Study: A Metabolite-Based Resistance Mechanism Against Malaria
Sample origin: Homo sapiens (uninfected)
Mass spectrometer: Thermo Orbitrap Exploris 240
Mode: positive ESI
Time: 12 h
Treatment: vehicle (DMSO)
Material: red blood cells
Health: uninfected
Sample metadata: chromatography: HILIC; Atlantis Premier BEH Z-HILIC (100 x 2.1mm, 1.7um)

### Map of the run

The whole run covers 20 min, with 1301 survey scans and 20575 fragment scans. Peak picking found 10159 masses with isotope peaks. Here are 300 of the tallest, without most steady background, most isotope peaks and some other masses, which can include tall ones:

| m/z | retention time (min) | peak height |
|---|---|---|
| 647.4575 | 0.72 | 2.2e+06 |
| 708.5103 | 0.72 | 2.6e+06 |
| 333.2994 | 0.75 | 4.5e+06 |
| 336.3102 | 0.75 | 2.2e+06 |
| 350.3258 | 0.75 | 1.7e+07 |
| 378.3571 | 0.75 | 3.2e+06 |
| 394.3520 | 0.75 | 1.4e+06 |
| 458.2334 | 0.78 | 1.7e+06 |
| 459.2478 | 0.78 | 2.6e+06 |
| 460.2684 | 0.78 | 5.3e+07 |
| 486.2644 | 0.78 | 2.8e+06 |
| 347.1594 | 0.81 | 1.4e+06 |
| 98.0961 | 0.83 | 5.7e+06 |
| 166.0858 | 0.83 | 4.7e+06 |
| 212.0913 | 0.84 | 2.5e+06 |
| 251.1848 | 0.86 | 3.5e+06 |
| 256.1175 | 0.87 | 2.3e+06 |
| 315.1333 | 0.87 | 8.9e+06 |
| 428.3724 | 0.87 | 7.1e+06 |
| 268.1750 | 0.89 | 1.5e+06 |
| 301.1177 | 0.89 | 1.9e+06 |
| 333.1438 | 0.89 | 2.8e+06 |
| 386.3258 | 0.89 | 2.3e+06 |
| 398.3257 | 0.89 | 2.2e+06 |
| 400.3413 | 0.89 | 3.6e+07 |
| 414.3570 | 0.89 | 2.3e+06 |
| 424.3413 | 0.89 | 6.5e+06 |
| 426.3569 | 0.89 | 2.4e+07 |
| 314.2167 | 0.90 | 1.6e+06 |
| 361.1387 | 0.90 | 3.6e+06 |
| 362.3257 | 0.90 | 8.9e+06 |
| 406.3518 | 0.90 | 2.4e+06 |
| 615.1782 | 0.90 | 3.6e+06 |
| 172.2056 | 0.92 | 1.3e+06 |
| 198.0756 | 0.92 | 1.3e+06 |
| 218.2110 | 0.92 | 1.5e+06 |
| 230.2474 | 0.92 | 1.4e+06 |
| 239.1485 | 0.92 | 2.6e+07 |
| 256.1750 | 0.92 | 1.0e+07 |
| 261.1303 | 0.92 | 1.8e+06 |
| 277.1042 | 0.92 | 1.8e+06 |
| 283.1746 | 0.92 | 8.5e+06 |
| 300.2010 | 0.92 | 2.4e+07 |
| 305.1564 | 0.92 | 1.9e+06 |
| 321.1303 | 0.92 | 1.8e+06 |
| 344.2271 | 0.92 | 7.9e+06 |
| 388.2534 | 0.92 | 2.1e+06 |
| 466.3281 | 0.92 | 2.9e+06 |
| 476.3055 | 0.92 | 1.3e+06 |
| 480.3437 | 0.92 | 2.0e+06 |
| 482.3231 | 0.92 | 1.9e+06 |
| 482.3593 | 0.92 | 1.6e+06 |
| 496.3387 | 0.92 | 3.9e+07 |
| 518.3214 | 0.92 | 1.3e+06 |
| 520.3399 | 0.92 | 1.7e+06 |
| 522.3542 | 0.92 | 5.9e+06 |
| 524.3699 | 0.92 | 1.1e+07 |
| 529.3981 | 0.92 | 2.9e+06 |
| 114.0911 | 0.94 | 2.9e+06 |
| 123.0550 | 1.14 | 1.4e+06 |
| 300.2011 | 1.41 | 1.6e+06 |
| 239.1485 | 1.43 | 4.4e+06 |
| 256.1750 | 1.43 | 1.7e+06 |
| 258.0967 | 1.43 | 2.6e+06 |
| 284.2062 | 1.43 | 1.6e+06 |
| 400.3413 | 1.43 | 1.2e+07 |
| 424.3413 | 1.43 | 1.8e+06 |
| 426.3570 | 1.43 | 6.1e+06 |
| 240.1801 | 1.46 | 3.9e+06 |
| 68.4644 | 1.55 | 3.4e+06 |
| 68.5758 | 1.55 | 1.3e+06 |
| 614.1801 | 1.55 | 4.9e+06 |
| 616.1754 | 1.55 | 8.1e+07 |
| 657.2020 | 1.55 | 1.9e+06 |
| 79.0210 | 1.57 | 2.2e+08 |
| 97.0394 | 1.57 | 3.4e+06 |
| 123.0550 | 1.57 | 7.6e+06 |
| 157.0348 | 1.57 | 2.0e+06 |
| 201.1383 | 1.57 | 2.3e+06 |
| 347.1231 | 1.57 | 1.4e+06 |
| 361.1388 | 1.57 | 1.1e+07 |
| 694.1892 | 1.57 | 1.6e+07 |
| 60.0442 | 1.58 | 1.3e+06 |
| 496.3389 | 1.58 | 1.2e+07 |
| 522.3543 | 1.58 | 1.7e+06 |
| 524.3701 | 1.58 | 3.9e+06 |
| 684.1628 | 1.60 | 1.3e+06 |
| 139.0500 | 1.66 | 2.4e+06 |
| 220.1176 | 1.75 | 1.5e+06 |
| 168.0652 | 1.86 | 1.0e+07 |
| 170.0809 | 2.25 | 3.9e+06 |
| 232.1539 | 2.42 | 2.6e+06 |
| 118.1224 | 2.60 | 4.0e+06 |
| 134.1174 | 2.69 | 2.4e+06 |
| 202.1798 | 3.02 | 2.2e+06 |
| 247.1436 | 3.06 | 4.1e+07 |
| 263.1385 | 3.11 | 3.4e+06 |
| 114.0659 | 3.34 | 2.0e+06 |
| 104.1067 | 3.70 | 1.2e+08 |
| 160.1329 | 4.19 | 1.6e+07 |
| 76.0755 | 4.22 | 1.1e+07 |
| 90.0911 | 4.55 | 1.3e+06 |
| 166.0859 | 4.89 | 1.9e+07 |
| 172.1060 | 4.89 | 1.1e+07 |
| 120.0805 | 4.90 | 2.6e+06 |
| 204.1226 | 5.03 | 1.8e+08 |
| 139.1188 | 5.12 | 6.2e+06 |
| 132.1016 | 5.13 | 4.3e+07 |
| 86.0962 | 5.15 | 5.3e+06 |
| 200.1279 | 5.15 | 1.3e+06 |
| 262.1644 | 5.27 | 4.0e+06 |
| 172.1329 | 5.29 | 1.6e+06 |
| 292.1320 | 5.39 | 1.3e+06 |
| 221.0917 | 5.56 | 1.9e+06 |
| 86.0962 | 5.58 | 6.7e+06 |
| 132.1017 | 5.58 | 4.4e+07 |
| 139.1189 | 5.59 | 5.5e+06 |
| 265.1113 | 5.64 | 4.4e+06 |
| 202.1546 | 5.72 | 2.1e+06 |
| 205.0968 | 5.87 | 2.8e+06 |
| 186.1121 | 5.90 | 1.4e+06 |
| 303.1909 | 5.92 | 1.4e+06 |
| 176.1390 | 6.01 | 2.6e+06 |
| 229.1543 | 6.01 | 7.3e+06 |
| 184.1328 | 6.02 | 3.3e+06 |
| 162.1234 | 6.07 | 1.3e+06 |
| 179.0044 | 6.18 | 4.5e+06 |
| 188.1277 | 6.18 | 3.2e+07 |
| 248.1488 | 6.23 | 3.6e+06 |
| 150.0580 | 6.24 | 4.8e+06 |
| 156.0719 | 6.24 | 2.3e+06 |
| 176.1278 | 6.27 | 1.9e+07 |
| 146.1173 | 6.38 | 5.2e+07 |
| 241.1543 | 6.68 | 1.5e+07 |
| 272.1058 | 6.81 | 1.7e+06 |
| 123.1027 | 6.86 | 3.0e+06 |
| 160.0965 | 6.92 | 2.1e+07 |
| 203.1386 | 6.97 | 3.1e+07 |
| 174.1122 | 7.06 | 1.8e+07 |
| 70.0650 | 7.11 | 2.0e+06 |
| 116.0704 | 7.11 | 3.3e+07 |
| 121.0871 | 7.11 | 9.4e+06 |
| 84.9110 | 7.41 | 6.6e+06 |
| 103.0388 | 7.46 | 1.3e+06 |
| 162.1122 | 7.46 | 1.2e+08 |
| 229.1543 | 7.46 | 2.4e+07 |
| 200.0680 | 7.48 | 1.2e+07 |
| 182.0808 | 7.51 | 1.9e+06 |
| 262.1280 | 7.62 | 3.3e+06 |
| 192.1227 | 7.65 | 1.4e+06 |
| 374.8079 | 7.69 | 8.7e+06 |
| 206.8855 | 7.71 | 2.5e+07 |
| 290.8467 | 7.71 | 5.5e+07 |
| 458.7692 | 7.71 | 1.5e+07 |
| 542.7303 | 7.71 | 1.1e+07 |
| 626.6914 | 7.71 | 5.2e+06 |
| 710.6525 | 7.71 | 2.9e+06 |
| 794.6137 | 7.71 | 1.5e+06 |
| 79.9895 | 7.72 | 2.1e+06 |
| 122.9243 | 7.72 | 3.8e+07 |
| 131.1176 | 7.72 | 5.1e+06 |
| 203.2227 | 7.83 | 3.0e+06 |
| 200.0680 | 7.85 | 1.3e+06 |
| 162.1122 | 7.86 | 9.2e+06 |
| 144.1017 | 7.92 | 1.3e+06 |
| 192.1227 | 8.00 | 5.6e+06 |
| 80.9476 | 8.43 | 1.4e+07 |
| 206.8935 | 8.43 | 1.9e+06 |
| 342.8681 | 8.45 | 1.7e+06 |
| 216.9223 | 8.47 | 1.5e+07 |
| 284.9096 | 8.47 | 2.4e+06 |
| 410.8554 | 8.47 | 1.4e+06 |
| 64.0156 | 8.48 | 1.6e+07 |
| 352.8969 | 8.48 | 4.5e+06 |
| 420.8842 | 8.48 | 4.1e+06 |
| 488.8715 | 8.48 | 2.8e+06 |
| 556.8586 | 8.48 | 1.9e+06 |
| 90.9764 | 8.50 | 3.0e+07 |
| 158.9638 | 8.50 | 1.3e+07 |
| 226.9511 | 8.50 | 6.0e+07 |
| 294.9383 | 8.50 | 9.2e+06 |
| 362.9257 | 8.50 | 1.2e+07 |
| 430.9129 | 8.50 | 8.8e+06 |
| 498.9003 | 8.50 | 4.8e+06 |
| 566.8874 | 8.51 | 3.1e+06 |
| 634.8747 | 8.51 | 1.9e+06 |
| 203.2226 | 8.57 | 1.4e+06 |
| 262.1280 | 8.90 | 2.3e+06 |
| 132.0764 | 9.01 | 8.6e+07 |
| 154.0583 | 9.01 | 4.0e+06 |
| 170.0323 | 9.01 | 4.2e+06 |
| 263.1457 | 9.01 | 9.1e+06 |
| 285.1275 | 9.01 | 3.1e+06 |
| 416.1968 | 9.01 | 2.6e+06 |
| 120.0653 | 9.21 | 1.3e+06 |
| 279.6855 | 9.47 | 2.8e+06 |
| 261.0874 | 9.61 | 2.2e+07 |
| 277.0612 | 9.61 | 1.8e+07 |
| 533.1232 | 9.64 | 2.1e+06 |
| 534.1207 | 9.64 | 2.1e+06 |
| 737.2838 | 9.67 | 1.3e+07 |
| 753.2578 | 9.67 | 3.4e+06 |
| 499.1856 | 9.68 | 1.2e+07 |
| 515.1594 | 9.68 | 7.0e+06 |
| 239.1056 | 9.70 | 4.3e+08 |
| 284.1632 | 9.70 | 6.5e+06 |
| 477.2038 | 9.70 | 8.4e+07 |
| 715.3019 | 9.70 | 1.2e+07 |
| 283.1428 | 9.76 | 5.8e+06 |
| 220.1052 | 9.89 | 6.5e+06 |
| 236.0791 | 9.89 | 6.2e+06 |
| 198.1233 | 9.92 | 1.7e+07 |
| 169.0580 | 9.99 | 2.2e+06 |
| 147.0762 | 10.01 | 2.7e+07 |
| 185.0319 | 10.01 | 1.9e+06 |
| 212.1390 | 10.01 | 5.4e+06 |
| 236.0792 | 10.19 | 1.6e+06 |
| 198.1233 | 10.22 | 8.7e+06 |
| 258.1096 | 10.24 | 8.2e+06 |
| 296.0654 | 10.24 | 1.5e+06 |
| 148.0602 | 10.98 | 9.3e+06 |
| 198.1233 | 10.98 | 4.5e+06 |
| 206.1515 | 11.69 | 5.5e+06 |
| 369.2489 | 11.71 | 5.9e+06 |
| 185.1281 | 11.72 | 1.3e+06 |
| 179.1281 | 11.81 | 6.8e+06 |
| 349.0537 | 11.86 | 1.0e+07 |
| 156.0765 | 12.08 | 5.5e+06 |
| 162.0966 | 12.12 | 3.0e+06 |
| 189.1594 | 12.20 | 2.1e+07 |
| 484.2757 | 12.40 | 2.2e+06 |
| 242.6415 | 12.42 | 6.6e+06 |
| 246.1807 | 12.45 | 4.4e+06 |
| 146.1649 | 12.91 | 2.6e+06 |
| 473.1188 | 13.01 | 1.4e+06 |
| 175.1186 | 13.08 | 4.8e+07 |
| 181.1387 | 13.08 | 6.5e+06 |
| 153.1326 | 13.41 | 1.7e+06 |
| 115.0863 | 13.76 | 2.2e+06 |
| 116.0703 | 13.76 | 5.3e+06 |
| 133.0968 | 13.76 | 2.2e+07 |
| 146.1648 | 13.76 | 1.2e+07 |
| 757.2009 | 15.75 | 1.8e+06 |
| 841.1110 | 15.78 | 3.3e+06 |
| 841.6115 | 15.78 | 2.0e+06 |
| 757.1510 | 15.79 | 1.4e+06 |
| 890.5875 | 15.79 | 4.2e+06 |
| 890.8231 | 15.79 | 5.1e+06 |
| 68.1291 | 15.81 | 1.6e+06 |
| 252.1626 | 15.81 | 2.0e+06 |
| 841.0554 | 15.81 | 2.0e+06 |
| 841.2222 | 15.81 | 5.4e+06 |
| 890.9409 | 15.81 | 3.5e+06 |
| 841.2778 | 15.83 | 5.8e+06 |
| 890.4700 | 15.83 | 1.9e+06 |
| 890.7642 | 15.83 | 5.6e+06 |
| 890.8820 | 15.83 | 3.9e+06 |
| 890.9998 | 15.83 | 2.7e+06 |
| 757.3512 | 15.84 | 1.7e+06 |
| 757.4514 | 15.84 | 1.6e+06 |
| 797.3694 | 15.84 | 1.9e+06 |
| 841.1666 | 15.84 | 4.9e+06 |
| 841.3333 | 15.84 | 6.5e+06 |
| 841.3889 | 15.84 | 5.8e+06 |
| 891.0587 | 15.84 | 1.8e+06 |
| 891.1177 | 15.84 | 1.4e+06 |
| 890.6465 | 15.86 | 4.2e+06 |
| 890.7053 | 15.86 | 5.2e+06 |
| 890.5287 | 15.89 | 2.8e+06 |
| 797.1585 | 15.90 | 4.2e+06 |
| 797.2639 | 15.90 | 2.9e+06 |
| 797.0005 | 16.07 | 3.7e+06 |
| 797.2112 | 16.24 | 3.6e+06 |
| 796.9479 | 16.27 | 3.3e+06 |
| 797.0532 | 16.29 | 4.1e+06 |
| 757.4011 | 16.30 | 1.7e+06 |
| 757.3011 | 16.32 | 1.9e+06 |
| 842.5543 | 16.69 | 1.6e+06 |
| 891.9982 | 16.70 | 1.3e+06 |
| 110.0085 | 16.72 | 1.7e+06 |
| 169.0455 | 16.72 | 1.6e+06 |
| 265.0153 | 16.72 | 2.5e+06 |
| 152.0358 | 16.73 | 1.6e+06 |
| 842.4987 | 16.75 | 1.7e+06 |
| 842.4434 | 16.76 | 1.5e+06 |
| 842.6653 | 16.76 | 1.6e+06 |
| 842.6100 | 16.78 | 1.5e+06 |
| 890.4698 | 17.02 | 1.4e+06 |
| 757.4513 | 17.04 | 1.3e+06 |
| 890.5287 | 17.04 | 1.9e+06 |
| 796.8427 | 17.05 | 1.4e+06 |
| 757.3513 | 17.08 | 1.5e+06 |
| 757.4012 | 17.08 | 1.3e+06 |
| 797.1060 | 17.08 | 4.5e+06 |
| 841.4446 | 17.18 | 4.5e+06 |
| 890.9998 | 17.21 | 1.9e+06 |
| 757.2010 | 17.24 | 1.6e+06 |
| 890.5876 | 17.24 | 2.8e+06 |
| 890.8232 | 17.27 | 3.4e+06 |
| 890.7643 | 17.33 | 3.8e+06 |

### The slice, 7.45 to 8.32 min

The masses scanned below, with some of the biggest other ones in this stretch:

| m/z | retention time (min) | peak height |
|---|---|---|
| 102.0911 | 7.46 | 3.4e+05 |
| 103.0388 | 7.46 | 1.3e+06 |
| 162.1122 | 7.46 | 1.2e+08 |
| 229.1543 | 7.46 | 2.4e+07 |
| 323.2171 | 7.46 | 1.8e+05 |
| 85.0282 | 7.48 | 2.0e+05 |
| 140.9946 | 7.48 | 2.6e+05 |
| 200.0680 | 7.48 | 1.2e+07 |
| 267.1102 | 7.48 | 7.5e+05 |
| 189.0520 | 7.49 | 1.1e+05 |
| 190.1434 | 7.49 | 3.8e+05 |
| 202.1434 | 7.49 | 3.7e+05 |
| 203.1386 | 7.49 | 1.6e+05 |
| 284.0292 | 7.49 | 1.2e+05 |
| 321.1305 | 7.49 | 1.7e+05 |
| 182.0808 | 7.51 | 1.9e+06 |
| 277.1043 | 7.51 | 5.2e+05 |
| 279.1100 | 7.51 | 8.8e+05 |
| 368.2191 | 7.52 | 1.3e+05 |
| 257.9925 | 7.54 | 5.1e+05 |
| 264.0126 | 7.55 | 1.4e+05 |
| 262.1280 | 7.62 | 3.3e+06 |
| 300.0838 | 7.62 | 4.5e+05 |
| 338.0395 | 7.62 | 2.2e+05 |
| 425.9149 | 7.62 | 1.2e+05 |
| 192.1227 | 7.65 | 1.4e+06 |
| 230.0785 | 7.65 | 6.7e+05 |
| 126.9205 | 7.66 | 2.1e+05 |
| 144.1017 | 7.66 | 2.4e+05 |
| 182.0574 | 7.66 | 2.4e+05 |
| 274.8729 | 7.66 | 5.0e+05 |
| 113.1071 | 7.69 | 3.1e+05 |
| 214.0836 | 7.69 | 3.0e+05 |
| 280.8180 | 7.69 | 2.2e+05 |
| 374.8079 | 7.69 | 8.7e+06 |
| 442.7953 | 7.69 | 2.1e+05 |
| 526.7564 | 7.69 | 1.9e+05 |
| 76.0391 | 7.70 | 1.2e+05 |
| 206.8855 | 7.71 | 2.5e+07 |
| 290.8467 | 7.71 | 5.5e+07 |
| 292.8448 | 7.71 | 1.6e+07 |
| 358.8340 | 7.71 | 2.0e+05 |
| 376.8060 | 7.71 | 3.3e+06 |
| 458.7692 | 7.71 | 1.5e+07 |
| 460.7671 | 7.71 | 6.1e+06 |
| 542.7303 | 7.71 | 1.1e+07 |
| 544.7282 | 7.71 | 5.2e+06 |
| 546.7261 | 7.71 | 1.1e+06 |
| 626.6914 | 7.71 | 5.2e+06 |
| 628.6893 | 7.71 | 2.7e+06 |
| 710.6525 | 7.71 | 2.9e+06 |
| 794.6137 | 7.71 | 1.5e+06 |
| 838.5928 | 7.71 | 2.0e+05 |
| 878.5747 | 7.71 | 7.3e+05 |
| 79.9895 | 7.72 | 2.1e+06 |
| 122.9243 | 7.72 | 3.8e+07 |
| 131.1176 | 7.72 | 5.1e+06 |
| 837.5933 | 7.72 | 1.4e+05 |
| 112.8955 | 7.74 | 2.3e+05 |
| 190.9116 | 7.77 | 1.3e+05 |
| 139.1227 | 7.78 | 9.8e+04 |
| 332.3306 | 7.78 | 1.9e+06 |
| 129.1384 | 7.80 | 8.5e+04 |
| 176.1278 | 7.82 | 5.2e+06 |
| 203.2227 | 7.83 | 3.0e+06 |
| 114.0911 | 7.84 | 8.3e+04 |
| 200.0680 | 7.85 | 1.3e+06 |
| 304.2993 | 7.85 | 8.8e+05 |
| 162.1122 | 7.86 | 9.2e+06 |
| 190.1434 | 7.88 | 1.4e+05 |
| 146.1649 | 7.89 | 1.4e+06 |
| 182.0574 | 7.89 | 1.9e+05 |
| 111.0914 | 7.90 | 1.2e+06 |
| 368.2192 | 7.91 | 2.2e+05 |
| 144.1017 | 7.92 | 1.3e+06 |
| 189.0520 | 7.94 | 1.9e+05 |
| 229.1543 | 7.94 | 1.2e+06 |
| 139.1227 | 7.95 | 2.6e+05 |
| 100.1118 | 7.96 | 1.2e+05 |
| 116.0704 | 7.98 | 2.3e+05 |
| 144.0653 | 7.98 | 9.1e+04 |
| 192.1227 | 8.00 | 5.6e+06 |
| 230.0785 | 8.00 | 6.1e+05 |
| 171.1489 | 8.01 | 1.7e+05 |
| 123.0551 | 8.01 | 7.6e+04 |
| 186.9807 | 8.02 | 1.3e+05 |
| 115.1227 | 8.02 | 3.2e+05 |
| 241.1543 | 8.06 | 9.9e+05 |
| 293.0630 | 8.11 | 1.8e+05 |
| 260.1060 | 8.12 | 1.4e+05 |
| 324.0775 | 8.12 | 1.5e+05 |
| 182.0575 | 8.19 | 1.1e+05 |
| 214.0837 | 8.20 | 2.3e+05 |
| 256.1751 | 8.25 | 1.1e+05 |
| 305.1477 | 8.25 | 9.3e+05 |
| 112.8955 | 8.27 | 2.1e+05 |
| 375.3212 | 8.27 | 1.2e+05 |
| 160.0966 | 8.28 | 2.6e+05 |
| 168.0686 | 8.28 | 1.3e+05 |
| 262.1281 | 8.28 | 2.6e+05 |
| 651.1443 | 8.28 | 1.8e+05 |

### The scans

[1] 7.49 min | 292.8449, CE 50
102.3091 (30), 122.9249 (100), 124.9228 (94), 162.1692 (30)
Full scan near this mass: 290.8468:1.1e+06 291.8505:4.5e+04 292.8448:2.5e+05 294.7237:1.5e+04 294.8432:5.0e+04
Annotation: Likely inorganic or metal-containing ion. A better scan would help confirm this. Confidence 0.78.

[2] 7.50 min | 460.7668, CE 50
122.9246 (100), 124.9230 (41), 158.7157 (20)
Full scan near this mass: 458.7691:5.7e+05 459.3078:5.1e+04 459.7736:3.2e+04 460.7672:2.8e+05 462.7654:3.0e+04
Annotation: Likely inorganic or metal-containing ion. Confidence 0.80.

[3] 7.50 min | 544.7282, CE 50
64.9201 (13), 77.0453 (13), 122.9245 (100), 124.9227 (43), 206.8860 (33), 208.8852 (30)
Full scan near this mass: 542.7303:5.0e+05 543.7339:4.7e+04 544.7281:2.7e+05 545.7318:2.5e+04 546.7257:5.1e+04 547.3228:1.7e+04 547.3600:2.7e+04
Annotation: Likely inorganic or metal-containing ion. Confidence 0.80.

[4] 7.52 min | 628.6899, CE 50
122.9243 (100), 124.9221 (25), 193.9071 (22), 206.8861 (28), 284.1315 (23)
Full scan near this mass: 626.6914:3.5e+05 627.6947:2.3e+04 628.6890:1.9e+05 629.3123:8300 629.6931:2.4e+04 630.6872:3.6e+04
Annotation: Likely inorganic or metal-containing ion. Confidence 0.65.

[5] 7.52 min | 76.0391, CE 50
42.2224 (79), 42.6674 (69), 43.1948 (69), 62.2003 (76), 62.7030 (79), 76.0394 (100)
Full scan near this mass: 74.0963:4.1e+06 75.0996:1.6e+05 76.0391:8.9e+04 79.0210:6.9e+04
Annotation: Tentative composition C2H6NO2+. A better scan would help confirm this. Much of the strong signal is not assigned to this ion.

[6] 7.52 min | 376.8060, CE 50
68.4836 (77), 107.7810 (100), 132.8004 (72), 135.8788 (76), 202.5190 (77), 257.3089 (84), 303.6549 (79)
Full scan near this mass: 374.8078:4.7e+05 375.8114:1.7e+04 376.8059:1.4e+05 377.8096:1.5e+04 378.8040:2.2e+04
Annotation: Likely inorganic or metal-containing ion. A better scan would help confirm this. Confidence 0.78.

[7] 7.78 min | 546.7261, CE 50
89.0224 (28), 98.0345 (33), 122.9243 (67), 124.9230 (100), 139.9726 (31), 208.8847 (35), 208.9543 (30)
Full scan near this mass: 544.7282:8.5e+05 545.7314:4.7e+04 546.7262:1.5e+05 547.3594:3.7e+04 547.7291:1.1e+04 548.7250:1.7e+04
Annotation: Likely inorganic or metal-containing ion. A better scan would help confirm this. Confidence 0.78.

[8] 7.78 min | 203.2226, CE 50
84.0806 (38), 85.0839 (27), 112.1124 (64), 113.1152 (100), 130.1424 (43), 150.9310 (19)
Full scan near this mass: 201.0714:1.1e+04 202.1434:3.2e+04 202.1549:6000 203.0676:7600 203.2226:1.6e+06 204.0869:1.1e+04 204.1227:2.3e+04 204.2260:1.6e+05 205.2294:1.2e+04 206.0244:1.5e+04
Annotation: Tentative composition C10H27N4+. Much of the strong signal is not assigned to this ion.

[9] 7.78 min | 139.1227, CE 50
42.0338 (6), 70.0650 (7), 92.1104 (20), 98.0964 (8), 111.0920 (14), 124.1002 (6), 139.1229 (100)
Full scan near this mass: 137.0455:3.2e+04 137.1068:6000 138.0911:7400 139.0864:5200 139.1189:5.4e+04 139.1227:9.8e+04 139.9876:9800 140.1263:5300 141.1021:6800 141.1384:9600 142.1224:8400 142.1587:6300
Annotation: Ion formula C8H15N2+; adduct and structure open. Confidence 0.99.
Peaks:
42.0338 C2H4N+ (C6H11N lost)
70.0650 C4H8N+ (C4H7N lost)
98.0964 C6H12N+ (C2H3N lost)
111.0920 C6H11N2+ (C2H4 lost)
139.1229 precursor

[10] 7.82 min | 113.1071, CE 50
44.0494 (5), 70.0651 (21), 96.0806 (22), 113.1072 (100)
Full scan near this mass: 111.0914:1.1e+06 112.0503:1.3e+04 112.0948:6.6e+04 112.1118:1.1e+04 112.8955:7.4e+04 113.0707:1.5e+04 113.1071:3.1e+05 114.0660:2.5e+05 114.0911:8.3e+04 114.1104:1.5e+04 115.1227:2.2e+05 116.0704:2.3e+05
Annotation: Ion formula C6H13N2+; adduct and structure open. Confidence 1.00.
Candidates for C6H12N2 [M+H]+, with the chance of each:
2,4,5-trimethyl-2,3-dihydro-1H-imidazole, CC1=C(C)NC(C)N1 6%
5,6-dimethyl-1,2,3,6-tetrahydropyrazine, CC1=NCCNC1C 6%
1,2,3,6,7,8-hexahydro-1,4-diazocine, C1=NCCNCCC1 6%
1-[(2R)-pyrrolidin-2-yl]ethanimine, CC(=N)C1CCCN1 3%
not listed 79%
Peaks:
44.0494 C2H6N+ (C4H7N lost)
70.0651 C4H8N+ (C2H5N lost)
96.0806 C6H10N+ (NH3 lost)
113.1072 precursor

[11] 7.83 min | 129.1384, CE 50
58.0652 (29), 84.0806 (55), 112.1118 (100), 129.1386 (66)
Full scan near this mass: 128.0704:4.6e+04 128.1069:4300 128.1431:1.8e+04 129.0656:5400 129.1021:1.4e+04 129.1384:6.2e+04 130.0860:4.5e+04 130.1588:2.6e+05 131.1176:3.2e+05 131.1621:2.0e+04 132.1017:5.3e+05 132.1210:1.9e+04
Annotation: Ion formula C7H17N2+; adduct and structure open. Confidence 1.00. Likely class: Organonitrogen compounds. Possibly formed in the source.
Peaks:
58.0652 C3H8N+ (C4H9N lost)
84.0806 C5H10N+ (C2H7N lost)
112.1118 C7H14N+ (NH3 lost)
129.1386 precursor

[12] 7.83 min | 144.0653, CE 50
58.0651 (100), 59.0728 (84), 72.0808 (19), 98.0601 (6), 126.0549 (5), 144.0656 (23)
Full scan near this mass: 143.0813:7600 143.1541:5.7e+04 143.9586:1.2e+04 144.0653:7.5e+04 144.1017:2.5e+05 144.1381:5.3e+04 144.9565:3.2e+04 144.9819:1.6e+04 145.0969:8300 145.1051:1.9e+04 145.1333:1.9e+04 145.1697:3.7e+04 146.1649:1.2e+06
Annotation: Ion formula C6H10NO3+; adduct and structure open. Confidence 0.94.
Peaks:
58.0651 C3H8N+ (C3H2O3 lost)
72.0808 C4H10N+ (C2O3 lost)
98.0601 C5H8NO+ (CH2O2 lost)
126.0549 C6H8NO2+ (H2O lost)
144.0656 precursor

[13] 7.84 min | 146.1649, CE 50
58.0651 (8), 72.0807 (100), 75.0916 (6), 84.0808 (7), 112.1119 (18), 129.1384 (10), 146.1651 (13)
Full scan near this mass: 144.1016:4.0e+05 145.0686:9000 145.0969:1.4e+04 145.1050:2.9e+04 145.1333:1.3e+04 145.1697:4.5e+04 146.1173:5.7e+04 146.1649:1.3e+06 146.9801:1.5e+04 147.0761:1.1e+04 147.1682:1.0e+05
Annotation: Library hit: spermidine; C7H19N3; [M+H]+; NCCCCNCCCN. Belongs to Organic nitrogen compounds / Organonitrogen compounds.
Peaks:
58.0651 C3H8N+ (C4H12N2 lost)
72.0807 C4H10N+ (*CCCCN)
75.0916 C3H11N2+ (C4H9N lost)
129.1384 C7H17N2+ (NH3 lost)
146.1651 precursor

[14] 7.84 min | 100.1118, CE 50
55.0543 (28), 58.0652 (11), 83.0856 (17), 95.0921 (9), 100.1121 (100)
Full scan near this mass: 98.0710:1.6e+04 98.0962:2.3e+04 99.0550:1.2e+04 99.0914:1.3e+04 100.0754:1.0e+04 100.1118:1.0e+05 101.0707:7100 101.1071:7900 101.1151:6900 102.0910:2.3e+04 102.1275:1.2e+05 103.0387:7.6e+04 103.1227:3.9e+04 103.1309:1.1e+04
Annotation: C6H14N+; most likely C6H13N as [M+H]+. No structure assigned. Confidence 0.96.
Candidates for C6H13N [M+H]+, with the chance of each:
Cyclohexylamine, NC1CCCCC1 4%
CC1CCCCN1 4%
2,5-dimethylpyrrolidine, CC1CCC(C)N1 4%
2-ethylpyrrolidine, CCC1CCCN1 3%
not listed 85%
Peaks:
55.0543 C4H7+ (C2H7N lost)
58.0652 C3H8N+ (C3H6 lost)
83.0856 C6H11+ (NH3 lost)
100.1121 precursor

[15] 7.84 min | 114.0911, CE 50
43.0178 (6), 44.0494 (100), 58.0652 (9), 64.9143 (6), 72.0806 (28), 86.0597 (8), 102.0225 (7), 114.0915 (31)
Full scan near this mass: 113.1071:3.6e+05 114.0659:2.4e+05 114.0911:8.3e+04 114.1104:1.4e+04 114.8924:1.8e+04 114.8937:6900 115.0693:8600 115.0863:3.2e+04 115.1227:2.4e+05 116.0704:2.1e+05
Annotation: Ion formula C6H12NO+; adduct and structure open. Confidence 0.97.
Peaks:
43.0178 C2H3O+ (C4H9N lost)
44.0494 C2H6N+ (C4H6O lost)
58.0652 C3H8N+ (C3H4O lost)
72.0806 C4H10N+ (C2H2O lost)
86.0597 C4H8NO+ (C2H4 lost)
114.0915 precursor

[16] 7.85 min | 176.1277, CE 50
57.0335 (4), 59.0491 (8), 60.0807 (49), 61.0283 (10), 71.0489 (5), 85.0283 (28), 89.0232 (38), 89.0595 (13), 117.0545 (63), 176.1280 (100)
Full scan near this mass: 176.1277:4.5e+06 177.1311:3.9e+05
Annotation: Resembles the [M+H]+ spectrum of Carnitine (C[N+](C)(C)CC(O)CC(=O)[O-], m/z 162.1125); the precursor differs by +CH2. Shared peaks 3, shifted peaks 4. Formula C8H17NO3, [M+H]+. The scaffold is a hypothesis.
Peaks:
57.0335 C3H5O+
60.0807 C3H10N+
61.0283 C2H5O2+
71.0489 C4H7O+
85.0283 C4H5O2+
117.0545 C5H9O3+ (C3H9N lost)
176.1280 precursor

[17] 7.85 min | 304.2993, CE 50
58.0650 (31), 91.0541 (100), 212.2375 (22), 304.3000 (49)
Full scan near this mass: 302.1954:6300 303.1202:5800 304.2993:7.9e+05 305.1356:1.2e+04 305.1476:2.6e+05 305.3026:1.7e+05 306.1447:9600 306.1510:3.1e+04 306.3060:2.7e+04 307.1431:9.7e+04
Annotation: Benzododecinium, CCCCCCCCCCCC[N+](C)(C)Cc1ccccc1 or a close isomer (C21H38N, [M]+). Confidence 0.97. Likely class: Benzene and substituted derivatives.
Peaks:
58.0650 C3H8N+
91.0541 C7H7+
212.2375 C14H30N+ (C7H8 lost)
304.3000 precursor

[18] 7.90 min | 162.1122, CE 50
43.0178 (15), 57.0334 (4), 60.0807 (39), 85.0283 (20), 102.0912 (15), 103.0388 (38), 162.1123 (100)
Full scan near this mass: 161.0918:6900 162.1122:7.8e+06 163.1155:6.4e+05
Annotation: Ion formula C7H16NO3+; adduct and structure open. Confidence 1.00. Likely class: Organonitrogen compounds.
Peaks:
43.0178 C2H3O+
57.0334 C3H5O+
60.0807 C3H10N+
85.0283 C4H5O2+
102.0912 C5H12NO+ (C2H4O2 lost)
103.0388 C4H7O3+ (C3H9N lost)
162.1123 precursor

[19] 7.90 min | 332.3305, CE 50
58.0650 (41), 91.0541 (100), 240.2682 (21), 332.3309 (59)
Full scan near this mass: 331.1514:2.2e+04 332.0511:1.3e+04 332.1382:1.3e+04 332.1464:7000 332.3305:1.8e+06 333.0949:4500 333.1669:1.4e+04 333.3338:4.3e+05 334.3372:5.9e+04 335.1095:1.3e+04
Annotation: Ion formula C23H42N+; adduct and structure open. Confidence 1.00. Likely class: Benzene and substituted derivatives.
Peaks:
58.0650 C3H8N+
91.0541 C7H7+
240.2682 C16H34N+ (C7H8 lost)
332.3309 precursor

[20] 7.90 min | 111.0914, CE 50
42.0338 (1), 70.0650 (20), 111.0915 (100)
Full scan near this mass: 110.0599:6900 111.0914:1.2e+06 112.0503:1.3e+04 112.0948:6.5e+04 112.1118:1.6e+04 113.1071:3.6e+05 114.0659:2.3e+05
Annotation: Ion formula C6H11N2+; adduct and structure open. Confidence 0.99.
Peaks:
42.0338 C2H4N+ (C4H7N lost)
70.0650 C4H8N+ (C2H3N lost)
111.0915 precursor

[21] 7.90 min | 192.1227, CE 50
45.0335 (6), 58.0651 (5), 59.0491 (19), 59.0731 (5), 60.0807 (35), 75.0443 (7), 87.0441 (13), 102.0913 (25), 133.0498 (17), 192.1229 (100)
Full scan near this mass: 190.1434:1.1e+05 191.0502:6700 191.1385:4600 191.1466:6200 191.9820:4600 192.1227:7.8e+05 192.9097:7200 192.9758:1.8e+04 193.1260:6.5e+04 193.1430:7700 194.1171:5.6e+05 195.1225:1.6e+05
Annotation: C8H18NO4+; most likely C8H18NO4 as [M]+. No structure assigned. Confidence 0.73.
Candidates for C8H18NO4 [M]+, with the chance of each:
COC(C(=O)O)C(O)C[N+](C)(C)C (in silico) 15%
COC(=O)C(O)C(O)C[N+](C)(C)C (in silico) 4%
not listed 81%
Peaks:
45.0335 C2H5O+
58.0651 C3H8N+
59.0491 C3H7O+
60.0807 C3H10N+
75.0443 C3H7O2+
87.0441 C4H7O2+
102.0913 C5H12NO+ (C3H6O3 lost)
133.0498 C5H9O4+ (C3H9N lost)
192.1229 precursor

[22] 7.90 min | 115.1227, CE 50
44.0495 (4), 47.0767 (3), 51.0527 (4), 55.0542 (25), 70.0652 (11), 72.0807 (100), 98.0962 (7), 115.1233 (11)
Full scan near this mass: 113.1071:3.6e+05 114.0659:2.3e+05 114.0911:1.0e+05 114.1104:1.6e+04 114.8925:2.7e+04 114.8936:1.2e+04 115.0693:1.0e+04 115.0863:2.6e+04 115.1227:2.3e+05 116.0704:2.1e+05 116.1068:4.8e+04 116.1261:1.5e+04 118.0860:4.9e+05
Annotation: C6H15N2+; most likely C6H14N2 as [M+H]+. No structure assigned. Confidence 0.74.
Candidates for C6H14N2 [M+H]+, with the chance of each:
2,4,5-trimethylimidazolidine, CC1NC(C)C(C)N1 5%
2-methyl-1,3-diazepane, CC1NCCCCN1 4%
N'-ethenylbutane-1,4-diamine, C=CNCCCCN 4%
2-(aziridin-1-yl)-2-methylpropan-1-amine, CC(C)(CN)N1CC1 3%
not listed 84%
Peaks:
55.0542 C4H7+ (C2H8N2 lost)
70.0652 C4H8N+ (C2H7N lost)
72.0807 C4H10N+ (C2H5N lost)
98.0962 C6H12N+ (NH3 lost)
115.1233 precursor

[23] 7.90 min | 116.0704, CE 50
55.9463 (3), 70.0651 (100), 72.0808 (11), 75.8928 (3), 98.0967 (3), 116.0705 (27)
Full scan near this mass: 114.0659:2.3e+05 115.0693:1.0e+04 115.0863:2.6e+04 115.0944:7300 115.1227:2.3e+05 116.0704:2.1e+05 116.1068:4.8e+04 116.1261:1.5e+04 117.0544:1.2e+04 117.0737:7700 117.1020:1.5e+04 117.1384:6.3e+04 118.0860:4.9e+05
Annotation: Proline, O=C(O)C1CCCN1; C5H9NO2, [M+H]+. No standard was run. Confidence 0.96. Likely class: Carboxylic acids and derivatives.
Candidates for C5H9NO2 [M+H]+, with the chance of each:
Proline, O=C(O)C1CCCN1 96%
not listed 4%
Peaks:
70.0651 C4H8N+ pyrrolinium (proline/pyrrolidine immonium)
72.0808 C4H10N+ (CO2 lost)
116.0705 precursor

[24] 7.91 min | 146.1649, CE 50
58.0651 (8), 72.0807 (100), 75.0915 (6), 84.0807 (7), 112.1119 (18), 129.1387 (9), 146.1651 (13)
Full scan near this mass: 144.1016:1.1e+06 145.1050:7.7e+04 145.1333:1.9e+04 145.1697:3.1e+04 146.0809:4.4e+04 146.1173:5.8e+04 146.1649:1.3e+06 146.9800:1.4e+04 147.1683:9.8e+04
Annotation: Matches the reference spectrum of spermidine. Formula C7H19N3, ion [M+H]+, structure NCCCCNCCCN. Class: Organic nitrogen compounds / Organonitrogen compounds.
Peaks:
58.0651 C3H8N+ (C4H12N2 lost)
72.0807 C4H10N+ (*CCCCN)
75.0915 C3H11N2+ (C4H9N lost)
129.1387 C7H17N2+ (NH3 lost)
146.1651 precursor

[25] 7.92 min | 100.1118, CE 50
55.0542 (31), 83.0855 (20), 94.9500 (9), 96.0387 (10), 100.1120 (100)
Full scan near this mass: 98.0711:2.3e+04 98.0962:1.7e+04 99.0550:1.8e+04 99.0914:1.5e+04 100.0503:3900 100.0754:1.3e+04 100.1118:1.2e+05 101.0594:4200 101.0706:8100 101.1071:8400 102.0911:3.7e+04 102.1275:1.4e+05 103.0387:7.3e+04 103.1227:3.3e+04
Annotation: Ion formula C6H14N+; adduct and structure open. Confidence 1.00. Likely class: Organonitrogen compounds.
Peaks:
55.0542 C4H7+ (C2H7N lost)
83.0855 C6H11+ (NH3 lost)
100.1120 precursor

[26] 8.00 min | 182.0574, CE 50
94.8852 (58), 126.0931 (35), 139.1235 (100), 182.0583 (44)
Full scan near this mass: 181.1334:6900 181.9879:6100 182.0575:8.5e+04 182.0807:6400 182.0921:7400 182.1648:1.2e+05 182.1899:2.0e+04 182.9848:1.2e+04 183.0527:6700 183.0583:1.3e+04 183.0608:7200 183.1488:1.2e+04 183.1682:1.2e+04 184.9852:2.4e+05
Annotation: Ion formula C7H13KNO2+; adduct and structure open. Another ion of the same compound would help confirm this. Much of the strong signal is not assigned to this ion. The spectrum may be mixed.

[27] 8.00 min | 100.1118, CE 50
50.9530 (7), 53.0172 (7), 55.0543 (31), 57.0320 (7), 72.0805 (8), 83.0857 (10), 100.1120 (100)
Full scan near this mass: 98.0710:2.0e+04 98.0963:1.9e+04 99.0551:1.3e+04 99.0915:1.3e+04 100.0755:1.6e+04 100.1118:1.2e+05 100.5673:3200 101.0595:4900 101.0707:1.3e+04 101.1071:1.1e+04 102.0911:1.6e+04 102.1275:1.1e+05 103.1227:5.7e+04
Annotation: C6H14N+; most likely C6H13N as [M+H]+. No structure assigned. Confidence 0.84. Likely class: Organonitrogen compounds.
Candidates for C6H13N [M+H]+, with the chance of each:
Cyclohexylamine, NC1CCCCC1 12%
2,2,3,3-tetramethylaziridine, CC1(C)NC1(C)C 4%
not listed 84%
Peaks:
55.0543 C4H7+ (C2H7N lost)
72.0805 C4H10N+ (C2H4 lost)
83.0857 C6H11+ (NH3 lost)
100.1120 precursor

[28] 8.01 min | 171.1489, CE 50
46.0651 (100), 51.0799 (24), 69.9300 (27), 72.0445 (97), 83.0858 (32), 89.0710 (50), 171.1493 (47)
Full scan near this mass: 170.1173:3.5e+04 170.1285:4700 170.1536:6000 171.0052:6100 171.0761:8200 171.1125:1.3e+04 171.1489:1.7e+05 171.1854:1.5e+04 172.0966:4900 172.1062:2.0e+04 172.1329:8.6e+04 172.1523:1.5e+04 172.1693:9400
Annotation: [M+H]+ of C9H18N2O, probably 3-Cyclohexyl-1,1-dimethylurea, CN(C)C(=O)NC1CCCCC1. Confidence 0.90. Likely class: Organic carbonic acids and derivatives.
Candidates for C9H18N2O [M+H]+, with the chance of each:
3-Cyclohexyl-1,1-dimethylurea, CN(C)C(=O)NC1CCCCC1 90%
not listed 10%
Peaks:
46.0651 C2H8N+
72.0445 C3H6NO+ (C6H13N lost)
83.0858 C6H11+ (*C1CCCCC1)
89.0710 C3H9N2O+ (C6H10 lost)
171.1493 precursor

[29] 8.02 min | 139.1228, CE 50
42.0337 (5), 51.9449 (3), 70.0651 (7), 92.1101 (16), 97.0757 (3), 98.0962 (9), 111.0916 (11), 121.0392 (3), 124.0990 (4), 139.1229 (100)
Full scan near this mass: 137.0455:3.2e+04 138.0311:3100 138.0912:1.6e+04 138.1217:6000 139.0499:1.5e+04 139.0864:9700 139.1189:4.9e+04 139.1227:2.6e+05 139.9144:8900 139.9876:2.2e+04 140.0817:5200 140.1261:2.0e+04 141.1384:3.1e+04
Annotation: Ion formula C8H15N2+; adduct and structure open. Confidence 1.00.
Peaks:
42.0337 C2H4N+ (C6H11N lost)
70.0651 C4H8N+ (C4H7N lost)
97.0757 C5H9N2+ (C3H6 lost)
98.0962 C6H12N+ (C2H3N lost)
111.0916 C6H11N2+ (C2H4 lost)
139.1229 precursor

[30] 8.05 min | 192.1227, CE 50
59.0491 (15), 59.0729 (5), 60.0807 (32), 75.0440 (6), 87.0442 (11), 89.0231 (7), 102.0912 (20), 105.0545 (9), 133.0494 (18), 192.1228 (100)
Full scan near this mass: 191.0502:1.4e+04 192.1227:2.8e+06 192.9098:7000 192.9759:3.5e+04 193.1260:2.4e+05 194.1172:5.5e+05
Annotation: C8H18NO4+; most likely C8H18NO4 as [M]+. No structure assigned. Confidence 0.75.
Candidates for C8H18NO4 [M]+, with the chance of each:
COC(C(=O)O)C(O)C[N+](C)(C)C (in silico) 15%
COC(=O)C(O)C(O)C[N+](C)(C)C (in silico) 4%
not listed 81%
Peaks:
59.0491 C3H7O+
60.0807 C3H10N+
75.0440 C3H7O2+
87.0442 C4H7O2+
89.0231 C3H5O3+
102.0912 C5H12NO+ (C3H6O3 lost)
105.0545 C4H9O3+ (C4H9NO lost)
133.0494 C5H9O4+ (C3H9N lost)
192.1228 precursor

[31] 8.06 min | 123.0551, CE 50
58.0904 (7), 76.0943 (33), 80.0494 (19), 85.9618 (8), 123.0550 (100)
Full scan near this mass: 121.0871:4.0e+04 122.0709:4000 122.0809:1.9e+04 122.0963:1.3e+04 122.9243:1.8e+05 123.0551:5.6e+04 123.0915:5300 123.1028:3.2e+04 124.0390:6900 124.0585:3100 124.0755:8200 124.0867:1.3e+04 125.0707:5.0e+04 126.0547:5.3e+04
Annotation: Tentative composition C6H7N2O+. The spectrum may be mixed.

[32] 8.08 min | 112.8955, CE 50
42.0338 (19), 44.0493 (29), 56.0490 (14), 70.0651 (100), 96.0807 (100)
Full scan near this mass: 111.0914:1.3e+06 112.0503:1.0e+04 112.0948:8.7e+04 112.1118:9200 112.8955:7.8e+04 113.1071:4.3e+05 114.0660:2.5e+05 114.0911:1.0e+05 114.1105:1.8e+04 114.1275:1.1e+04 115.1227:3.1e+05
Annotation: No formula scored well. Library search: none. The spectrum may be mixed.

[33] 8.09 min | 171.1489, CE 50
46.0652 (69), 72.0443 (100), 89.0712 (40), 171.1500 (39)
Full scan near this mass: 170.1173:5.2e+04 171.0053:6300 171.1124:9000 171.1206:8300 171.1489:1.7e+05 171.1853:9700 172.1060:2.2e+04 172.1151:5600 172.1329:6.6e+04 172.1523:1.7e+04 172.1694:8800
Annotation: C9H19N2O+; most likely C9H18N2O as [M+H]+. No structure assigned. Confidence 0.79. Likely class: Organic carbonic acids and derivatives.
Candidates for C9H18N2O [M+H]+, with the chance of each:
3-Cyclohexyl-1,1-dimethylurea, CN(C)C(=O)NC1CCCCC1 15%
not listed 85%
Peaks:
46.0652 C2H8N+
72.0443 C3H6NO+ (C6H13N lost)
89.0712 C3H9N2O+ (C6H10 lost)
171.1500 precursor

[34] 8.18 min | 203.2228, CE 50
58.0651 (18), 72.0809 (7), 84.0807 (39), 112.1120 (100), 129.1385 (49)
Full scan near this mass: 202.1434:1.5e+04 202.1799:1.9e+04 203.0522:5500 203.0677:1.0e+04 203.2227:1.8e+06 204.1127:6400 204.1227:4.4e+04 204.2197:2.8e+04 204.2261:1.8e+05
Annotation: Spermine, C10H26N4, [M+H]+, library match (level 2). SMILES NCCCNCCCCNCCCN Regioisomers cannot be ruled out by MS2. Compound class: Organic nitrogen compounds > Organonitrogen compounds.
Peaks:
58.0651 C3H8N+
72.0809 C4H10N+
84.0807 C5H10N+
129.1385 C7H17N2+ (*CCCCNCCCN)

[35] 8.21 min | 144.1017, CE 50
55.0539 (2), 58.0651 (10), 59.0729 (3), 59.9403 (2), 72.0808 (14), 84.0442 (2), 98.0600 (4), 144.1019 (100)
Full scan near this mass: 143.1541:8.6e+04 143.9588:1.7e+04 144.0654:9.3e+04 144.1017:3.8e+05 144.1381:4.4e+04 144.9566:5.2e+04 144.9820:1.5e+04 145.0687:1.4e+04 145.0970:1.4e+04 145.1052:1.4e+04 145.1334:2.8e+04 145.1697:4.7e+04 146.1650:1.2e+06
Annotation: Ion formula C7H14NO2+; adduct and structure open. Confidence 1.00.
Peaks:
55.0539 C4H7+ (C3H7NO2 lost)
58.0651 C3H8N+ (C4H6O2 lost)
72.0808 C4H10N+ (C3H4O2 lost)
84.0442 C4H6NO+ (C3H8O lost)
98.0600 C5H8NO+ (C2H6O lost)
144.1019 precursor

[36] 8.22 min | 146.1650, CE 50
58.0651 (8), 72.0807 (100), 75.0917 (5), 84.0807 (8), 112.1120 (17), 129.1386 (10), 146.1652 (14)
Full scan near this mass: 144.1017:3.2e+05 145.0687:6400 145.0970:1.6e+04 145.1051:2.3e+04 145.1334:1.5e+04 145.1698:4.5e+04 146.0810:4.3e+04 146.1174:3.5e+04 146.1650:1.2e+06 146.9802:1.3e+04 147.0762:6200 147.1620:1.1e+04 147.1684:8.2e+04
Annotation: [M+H]+, C7H19N3, C(CCCN)NCCCN, spermidine [level 2] A positional isomer or stereoisomer could give the same spectrum. (Organic nitrogen compounds / Organonitrogen compounds).
Peaks:
58.0651 C3H8N+ (C4H12N2 lost)
72.0807 C4H10N+ (*CCCCN)
75.0917 C3H11N2+ (C4H9N lost)
129.1386 C7H17N2+ (NH3 lost)
146.1652 precursor

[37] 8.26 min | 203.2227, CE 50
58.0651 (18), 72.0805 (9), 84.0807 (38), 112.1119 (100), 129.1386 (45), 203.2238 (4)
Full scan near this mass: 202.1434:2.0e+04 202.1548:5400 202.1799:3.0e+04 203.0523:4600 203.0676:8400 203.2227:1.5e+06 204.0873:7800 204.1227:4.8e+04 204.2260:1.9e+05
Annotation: Level 2: Spermine | C10H26N4 | [M+H]+ | NCCCNCCCCNCCCN No standard was run, so an isomer is possible. Belongs to Organic nitrogen compounds / Organonitrogen compounds.
Peaks:
58.0651 C3H8N+
72.0805 C4H10N+
84.0807 C5H10N+
129.1386 C7H17N2+ (*CCCCNCCCN)
203.2238 precursor

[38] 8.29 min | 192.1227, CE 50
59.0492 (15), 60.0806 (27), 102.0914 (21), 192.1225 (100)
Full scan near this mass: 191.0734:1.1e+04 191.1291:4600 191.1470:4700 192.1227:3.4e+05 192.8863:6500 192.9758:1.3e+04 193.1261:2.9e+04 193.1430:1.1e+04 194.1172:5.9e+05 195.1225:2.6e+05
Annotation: Ion formula C8H18NO4+; adduct and structure open. Confidence 0.99.
Peaks:
59.0492 C3H7O+
60.0806 C3H10N+
102.0914 C5H12NO+ (C3H6O3 lost)
192.1225 precursor

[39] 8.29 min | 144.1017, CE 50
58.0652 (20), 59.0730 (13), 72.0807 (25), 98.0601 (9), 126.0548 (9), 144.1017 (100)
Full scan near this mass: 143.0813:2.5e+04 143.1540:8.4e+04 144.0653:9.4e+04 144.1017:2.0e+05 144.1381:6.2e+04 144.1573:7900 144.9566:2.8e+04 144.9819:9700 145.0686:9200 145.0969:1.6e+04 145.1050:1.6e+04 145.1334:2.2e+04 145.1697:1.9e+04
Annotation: Ion formula C7H14NO2+; adduct and structure open. Confidence 1.00.
Candidates for C7H14NO2 [M]+, with the chance of each:
trimethyl-(2-oxooxolan-3-yl)azanium, C[N+](C)(C)C1CCOC1=O 15%
trimethyl(prop-2-enoyloxymethyl)azanium, C=CC(=O)OC[N+](C)(C)C 4%
(2-ethenoxy-2-oxoethyl)-trimethylazanium, C=COC(=O)C[N+](C)(C)C 4%
not listed 77%
Peaks:
58.0652 C3H8N+ (C4H6O2 lost)
72.0807 C4H10N+ (C3H4O2 lost)
98.0601 C5H8NO+ (C2H6O lost)
144.1017 precursor

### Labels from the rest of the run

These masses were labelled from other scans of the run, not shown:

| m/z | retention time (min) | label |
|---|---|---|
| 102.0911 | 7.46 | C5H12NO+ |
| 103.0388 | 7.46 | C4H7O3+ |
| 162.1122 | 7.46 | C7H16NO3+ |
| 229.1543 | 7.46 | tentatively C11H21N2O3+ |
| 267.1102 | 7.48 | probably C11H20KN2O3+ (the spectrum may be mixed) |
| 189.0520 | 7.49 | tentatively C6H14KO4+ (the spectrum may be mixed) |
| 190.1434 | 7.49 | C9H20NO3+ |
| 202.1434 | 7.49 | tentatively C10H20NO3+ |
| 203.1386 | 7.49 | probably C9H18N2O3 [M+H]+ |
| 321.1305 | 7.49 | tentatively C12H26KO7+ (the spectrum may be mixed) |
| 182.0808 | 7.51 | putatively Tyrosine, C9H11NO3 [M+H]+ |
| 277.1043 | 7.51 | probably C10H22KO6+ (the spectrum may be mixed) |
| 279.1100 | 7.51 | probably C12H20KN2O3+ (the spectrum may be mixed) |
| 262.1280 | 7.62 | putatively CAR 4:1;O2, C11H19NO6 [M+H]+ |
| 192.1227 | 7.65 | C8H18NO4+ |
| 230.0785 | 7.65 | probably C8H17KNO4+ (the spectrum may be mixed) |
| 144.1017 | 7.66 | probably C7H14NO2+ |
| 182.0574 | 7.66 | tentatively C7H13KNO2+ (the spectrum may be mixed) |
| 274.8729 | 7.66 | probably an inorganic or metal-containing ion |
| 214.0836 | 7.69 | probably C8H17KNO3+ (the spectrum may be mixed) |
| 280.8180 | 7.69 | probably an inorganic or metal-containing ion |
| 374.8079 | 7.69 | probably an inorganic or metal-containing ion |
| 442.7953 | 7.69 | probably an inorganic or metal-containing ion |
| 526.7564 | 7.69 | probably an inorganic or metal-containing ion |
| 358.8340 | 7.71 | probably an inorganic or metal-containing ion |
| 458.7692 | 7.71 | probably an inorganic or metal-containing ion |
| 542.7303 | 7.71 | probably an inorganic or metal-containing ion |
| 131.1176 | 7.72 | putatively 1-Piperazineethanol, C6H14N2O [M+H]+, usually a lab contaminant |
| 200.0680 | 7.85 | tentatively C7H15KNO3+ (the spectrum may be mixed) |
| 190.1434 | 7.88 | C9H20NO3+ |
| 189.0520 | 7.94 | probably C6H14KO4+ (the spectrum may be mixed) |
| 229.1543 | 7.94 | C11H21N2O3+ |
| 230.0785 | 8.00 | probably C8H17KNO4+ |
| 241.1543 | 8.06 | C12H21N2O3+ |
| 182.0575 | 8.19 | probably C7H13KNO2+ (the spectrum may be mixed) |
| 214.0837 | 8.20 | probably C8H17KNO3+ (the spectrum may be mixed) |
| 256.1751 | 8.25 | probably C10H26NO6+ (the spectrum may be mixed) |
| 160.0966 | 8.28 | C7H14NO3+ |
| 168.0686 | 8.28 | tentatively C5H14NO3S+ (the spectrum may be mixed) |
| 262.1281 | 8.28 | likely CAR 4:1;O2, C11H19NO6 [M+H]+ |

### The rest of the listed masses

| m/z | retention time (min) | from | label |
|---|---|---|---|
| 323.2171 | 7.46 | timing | probably [2M+H]+ of the molecule that gives 162.1122 (C7H15NO3) |
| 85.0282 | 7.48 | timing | probably [M+H-H2O]+ of the molecule that gives 103.0388 (C4H6O3) |
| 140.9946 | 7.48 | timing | probably [M+K]+ of the molecule that gives 103.0388 (C4H6O3) |
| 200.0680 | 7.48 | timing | probably [M+K]+ of the molecule that gives 162.1122 (C7H15NO3) |
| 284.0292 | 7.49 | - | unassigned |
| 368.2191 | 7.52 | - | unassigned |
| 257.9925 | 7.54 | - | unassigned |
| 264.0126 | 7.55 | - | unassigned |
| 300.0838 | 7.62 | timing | probably [M+K]+ of the molecule that gives 262.1280 (putatively CAR 4:1;O2) |
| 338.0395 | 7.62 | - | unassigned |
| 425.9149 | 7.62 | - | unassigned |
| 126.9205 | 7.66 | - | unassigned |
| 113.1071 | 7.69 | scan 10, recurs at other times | C6H13N2+ (perhaps background, or a peak's tail) |
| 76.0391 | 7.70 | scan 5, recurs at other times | tentatively C2H6NO2+ (the spectrum may be mixed) (perhaps background, or a peak's tail) |
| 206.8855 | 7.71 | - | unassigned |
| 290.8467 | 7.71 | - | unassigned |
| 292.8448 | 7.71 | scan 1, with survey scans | probably an isotope peak of 290.8467 |
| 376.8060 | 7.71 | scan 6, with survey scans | probably an isotope peak of 374.8079 |
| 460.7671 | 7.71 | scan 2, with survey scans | probably an isotope peak of 458.7692 |
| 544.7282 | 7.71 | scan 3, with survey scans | probably an isotope peak of 542.7303 |
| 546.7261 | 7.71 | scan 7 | probably an inorganic or metal-containing ion |
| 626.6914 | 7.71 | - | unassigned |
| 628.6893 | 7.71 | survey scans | probably an isotope peak of 626.6914 |
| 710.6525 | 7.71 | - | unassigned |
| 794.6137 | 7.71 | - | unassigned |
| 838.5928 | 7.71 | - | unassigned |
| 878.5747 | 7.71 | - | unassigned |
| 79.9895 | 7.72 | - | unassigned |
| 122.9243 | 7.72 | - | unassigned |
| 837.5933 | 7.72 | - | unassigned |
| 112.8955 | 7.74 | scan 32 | unassigned |
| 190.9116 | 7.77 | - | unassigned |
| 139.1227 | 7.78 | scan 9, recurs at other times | C8H15N2+ (perhaps background, or a peak's tail) |
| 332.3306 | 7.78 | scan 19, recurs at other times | C23H42N+ (perhaps background, or a peak's tail) |
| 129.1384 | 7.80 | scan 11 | C7H17N2+ |
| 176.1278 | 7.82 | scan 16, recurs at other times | probably C8H17NO3 [M+H]+ (perhaps background, or a peak's tail) |
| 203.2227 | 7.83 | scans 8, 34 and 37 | putatively Spermine, C10H26N4 [M+H]+ |
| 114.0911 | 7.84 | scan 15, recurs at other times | C6H12NO+ (perhaps background, or a peak's tail) |
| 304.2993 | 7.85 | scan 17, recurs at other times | Benzododecinium or an isomer, C21H38N [M]+, usually a lab contaminant (perhaps background, or a peak's tail) |
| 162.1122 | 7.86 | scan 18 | C7H16NO3+ |
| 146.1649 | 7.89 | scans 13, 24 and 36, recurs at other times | putatively spermidine, C7H19N3 [M+H]+ (perhaps background, or a peak's tail) |
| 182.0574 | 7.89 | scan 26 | probably C7H13KNO2+ (the spectrum may be mixed) |
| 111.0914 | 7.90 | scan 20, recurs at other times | C6H11N2+ (perhaps background, or a peak's tail) |
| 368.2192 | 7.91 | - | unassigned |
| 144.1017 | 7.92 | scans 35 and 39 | C7H14NO2+ |
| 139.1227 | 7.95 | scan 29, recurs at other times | C8H15N2+ (perhaps background, or a peak's tail) |
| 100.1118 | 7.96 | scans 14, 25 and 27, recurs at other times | probably C6H13N [M+H]+ (perhaps background, or a peak's tail) |
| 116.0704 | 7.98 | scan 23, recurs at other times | Proline, C5H9NO2 [M+H]+ (perhaps background, or a peak's tail) |
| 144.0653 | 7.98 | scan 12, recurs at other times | C6H10NO3+ (perhaps background, or a peak's tail) |
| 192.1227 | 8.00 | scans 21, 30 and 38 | probably C8H18NO4 [M]+ |
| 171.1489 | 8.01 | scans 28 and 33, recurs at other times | likely 3-Cyclohexyl-1,1-dimethylurea, C9H18N2O [M+H]+ (perhaps background, or a peak's tail) |
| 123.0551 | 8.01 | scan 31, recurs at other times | tentatively C6H7N2O+ (the spectrum may be mixed) (perhaps background, or a peak's tail) |
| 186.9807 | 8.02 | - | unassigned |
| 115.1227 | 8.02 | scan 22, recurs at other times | probably C6H14N2 [M+H]+ (perhaps background, or a peak's tail) |
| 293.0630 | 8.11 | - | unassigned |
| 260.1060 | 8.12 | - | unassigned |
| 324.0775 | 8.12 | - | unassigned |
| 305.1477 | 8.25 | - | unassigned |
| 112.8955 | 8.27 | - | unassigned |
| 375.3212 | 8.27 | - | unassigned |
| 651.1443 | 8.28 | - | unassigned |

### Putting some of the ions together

- At 7.46 min, 3 masses probably come from one molecule, C7H15NO3: 162.1122 [M+H]+, 200.0680 [M+K]+ and 323.2171 [2M+H]+.
- At 7.46 min, 3 masses probably come from one molecule, C4H6O3: 103.0388 [M+H]+, 140.9946 [M+K]+ and 85.0282 [M+H-H2O]+.
- At 7.62 min, 2 masses probably come from one molecule, putatively CAR 4:1;O2 (C11H19NO6): 262.1280 [M+H]+ and 300.0838 [M+K]+.